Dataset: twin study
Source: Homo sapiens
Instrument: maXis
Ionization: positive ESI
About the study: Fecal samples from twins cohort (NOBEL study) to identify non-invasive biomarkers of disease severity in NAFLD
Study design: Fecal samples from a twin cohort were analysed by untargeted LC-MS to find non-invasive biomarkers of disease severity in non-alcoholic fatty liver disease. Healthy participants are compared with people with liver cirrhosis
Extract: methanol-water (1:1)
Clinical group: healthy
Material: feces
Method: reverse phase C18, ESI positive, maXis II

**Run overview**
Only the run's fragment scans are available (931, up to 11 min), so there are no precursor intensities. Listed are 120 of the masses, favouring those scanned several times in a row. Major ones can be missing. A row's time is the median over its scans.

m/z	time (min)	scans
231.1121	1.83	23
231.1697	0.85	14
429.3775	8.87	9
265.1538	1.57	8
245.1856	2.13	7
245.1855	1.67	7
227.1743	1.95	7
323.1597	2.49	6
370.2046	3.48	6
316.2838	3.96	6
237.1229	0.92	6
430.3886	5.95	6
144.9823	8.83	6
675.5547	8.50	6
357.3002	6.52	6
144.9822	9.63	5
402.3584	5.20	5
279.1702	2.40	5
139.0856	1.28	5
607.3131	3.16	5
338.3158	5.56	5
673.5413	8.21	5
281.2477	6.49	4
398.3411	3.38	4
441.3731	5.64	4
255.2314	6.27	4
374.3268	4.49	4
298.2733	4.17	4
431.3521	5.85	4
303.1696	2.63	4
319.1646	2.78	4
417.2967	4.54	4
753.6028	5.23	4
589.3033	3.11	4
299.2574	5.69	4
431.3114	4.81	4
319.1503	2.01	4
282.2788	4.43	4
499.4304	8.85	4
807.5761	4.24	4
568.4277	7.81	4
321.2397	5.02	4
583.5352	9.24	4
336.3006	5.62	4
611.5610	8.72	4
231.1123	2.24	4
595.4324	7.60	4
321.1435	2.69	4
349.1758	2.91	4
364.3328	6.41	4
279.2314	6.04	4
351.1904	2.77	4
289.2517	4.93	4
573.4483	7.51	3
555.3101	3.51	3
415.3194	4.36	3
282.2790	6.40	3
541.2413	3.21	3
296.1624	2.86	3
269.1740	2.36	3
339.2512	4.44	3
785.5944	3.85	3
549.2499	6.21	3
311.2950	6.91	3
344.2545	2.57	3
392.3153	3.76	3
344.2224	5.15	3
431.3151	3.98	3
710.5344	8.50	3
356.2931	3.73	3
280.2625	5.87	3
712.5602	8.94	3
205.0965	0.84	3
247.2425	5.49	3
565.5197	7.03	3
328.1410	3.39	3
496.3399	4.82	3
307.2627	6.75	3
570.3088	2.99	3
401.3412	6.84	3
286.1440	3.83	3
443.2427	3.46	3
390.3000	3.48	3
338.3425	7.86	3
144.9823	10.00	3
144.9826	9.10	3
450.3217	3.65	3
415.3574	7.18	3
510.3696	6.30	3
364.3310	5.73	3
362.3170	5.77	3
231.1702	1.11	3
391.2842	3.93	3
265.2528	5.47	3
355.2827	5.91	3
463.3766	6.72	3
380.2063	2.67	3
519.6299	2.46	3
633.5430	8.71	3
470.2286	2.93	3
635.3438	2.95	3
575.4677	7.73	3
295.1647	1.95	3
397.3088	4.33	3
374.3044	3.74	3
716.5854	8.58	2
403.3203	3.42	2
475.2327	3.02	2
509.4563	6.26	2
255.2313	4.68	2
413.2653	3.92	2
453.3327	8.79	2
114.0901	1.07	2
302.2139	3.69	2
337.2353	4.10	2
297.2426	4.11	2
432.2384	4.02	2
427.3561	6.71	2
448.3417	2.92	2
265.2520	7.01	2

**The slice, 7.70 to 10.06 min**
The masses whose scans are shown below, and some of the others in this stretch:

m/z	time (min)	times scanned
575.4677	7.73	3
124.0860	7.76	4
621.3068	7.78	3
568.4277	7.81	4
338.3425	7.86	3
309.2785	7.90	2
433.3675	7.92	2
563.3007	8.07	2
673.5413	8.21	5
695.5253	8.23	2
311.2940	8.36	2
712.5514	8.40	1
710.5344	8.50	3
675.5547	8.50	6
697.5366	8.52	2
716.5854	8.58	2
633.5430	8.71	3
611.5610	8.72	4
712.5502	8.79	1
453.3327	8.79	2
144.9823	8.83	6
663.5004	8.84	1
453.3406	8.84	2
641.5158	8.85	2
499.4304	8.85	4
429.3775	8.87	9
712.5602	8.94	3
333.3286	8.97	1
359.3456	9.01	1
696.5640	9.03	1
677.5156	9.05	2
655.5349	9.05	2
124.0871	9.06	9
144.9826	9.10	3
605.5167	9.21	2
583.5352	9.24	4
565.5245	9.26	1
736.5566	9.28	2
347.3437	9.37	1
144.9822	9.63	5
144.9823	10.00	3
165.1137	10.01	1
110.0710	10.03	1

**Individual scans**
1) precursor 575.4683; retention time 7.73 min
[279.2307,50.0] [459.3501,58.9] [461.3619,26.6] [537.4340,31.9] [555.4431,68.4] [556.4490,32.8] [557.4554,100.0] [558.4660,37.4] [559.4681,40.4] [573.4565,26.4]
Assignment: Ion formula probably C36H63O5+.

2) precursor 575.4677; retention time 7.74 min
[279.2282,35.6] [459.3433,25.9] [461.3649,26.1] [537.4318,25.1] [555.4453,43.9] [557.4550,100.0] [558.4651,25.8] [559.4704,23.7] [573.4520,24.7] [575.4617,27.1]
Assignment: Ion formula probably C36H63O5+.

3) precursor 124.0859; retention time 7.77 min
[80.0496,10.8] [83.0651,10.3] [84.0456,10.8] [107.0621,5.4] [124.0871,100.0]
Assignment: The ion is C6H10N3+. This scan alone may not settle the call.

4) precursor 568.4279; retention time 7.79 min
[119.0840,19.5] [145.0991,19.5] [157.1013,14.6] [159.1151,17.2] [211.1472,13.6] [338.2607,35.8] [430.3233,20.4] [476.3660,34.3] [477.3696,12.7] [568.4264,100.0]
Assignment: Fragments with one fitting formula: 159.1151 C12H15+, 157.1013 C12H13+.

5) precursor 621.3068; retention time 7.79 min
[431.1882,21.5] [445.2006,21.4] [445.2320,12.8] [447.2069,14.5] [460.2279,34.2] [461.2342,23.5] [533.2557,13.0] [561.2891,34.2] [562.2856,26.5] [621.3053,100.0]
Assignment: Ion formula probably C37H41N4O5+. Likely class: Tetrapyrroles and derivatives.
Possible structures for C37H40N4O5 [M+H]+ (probability):
C=Cc1c(C)c2cc3nc(c4c5[nH]c(cc6nc(cc1[nH]2)C(C)=C6CC)c(C)c5C(=C)C4(O)C(=O)OC)C(CCC(=O)OCC)C3, p=0.39
something else, p=0.61
Peaks:
m/z 431.1882 C30H25NO2+•
m/z 445.2320 C29H33O4+
m/z 461.2342 C32H31NO2+•
m/z 533.2557 C35H35NO4+•
m/z 621.3053 C37H41N4O5+ (precursor)

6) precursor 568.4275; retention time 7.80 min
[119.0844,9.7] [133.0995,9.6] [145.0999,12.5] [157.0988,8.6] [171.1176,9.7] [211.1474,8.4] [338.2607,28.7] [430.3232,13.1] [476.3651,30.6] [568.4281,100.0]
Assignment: Fragments with one fitting formula: 145.0999 C11H13+, 119.0844 C9H11+.

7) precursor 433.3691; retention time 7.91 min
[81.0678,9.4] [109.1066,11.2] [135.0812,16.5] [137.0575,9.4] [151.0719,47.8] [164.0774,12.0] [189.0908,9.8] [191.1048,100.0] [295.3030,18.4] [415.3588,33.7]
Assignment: Ion formula probably C28H49O3+. This scan alone may not settle the call.

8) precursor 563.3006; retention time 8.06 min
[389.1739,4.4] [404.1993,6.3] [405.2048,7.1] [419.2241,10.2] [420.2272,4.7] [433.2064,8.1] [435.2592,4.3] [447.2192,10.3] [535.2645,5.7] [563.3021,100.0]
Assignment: Neutral losses: C2H4 to 535.2645.

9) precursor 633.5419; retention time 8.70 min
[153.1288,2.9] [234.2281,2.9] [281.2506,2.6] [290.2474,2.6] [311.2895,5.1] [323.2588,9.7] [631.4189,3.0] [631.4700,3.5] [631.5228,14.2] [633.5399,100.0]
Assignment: Ion formula probably C38H74NaO5+. This scan alone may not settle the call.

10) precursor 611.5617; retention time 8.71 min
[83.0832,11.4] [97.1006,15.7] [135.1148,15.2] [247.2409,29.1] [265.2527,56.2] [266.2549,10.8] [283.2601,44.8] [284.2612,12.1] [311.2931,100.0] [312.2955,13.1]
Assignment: Ion formula probably C38H75O5+.
Peaks:
m/z 97.1006 C7H13+
m/z 247.2409 C18H31+
m/z 265.2527 C18H33O+
m/z 283.2601 C18H35O2+
m/z 311.2931 C20H39O2+

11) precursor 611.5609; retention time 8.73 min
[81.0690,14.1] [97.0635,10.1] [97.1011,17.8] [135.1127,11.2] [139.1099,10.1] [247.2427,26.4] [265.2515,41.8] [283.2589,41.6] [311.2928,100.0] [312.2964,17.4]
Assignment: Ion formula probably C38H75O5+.
Peaks:
m/z 81.0690 C6H9+
m/z 97.0635 C6H9O+
m/z 97.1011 C7H13+
m/z 139.1099 C9H15O+
m/z 265.2515 C18H33O+
m/z 311.2928 C20H39O2+

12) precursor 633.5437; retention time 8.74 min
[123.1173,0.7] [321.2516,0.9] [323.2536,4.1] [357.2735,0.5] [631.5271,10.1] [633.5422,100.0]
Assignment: Ion formula probably C38H74NaO5+. This scan alone may not settle the call.

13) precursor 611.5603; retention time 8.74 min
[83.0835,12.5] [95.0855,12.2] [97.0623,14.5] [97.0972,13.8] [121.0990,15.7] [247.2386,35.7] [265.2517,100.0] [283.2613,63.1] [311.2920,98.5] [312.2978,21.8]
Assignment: Ion formula probably C38H75O5+. This scan alone may not settle the call.
Peaks:
m/z 95.0855 C7H11+
m/z 265.2517 C18H33O+
m/z 283.2613 C18H35O2+
m/z 311.2920 C20H39O2+

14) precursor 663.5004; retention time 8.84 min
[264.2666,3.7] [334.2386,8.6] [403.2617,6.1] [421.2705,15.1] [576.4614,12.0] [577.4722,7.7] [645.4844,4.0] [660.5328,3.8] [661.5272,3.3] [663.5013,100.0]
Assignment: Neutral losses: H2O to 645.4844.

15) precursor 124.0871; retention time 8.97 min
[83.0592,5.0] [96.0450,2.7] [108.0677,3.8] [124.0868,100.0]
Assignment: The ion is C6H10N3+.
Peaks:
m/z 83.0592 C4H7N2+
m/z 108.0677 C6H8N2+•
m/z 124.0868 C6H10N3+ (precursor)

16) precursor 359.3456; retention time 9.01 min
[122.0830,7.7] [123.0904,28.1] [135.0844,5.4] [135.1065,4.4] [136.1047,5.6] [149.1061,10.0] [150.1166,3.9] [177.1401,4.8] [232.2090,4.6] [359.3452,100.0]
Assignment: Fragments with one fitting formula: 149.1061 C9H13N2+, 123.0904 C7H11N2+.

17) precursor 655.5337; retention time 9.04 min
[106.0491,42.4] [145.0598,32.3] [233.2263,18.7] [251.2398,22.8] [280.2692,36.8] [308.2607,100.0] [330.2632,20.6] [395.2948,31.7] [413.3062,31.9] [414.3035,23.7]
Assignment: Ion formula probably C42H71O5+. This scan alone may not settle the call. Some main peaks are unassigned, so the spectrum may be mixed.

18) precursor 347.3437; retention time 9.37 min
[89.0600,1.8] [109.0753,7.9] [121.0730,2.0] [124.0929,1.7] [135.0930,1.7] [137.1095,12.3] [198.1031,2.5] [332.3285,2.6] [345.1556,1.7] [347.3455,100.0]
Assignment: Fragments with one fitting formula: 109.0753 C6H9N2+, 89.0600 C4H9O2+.

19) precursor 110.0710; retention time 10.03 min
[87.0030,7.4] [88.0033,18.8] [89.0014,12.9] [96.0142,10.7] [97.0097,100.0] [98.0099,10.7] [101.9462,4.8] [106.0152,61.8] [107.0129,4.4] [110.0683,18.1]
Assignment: C5H8N3+; most likely C5H7N3 as [M+H]+. No structure assigned. Some main peaks are unassigned, so the spectrum may be mixed.

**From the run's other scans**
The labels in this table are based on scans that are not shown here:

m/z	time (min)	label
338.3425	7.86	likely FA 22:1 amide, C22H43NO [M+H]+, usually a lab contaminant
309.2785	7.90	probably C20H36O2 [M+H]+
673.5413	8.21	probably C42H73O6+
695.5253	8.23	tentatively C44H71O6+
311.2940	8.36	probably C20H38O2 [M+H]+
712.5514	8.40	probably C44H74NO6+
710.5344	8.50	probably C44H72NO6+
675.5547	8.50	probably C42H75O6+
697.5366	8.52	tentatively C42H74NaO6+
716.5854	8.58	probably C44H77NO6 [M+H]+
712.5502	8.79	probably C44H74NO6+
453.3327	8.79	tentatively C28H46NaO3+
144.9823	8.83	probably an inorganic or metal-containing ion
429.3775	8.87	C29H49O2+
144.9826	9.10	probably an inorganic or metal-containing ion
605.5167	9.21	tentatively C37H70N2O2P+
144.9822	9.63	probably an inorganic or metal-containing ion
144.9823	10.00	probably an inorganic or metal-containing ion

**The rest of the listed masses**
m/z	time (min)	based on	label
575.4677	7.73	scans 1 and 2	tentatively C36H63O5+
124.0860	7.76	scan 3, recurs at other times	probably C6H10N3+ (perhaps background, or a peak's tail)
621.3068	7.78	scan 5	tentatively C37H41N4O5+
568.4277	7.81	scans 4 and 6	unknown
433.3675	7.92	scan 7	tentatively C28H49O3+
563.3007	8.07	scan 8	unknown
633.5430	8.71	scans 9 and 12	tentatively C38H74NaO5+
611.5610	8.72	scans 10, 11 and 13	tentatively C38H75O5+
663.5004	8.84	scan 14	unknown
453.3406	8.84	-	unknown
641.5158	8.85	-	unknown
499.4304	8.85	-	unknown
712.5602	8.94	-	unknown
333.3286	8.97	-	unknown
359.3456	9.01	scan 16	unknown
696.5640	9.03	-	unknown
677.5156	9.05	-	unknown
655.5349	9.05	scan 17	tentatively C42H71O5+ (the spectrum may be mixed)
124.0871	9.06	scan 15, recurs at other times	C6H10N3+ (perhaps background, or a peak's tail)
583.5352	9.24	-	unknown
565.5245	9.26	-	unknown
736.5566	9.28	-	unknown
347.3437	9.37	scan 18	unknown
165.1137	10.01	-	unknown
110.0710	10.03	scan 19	probably C5H7N3 [M+H]+ (the spectrum may be mixed)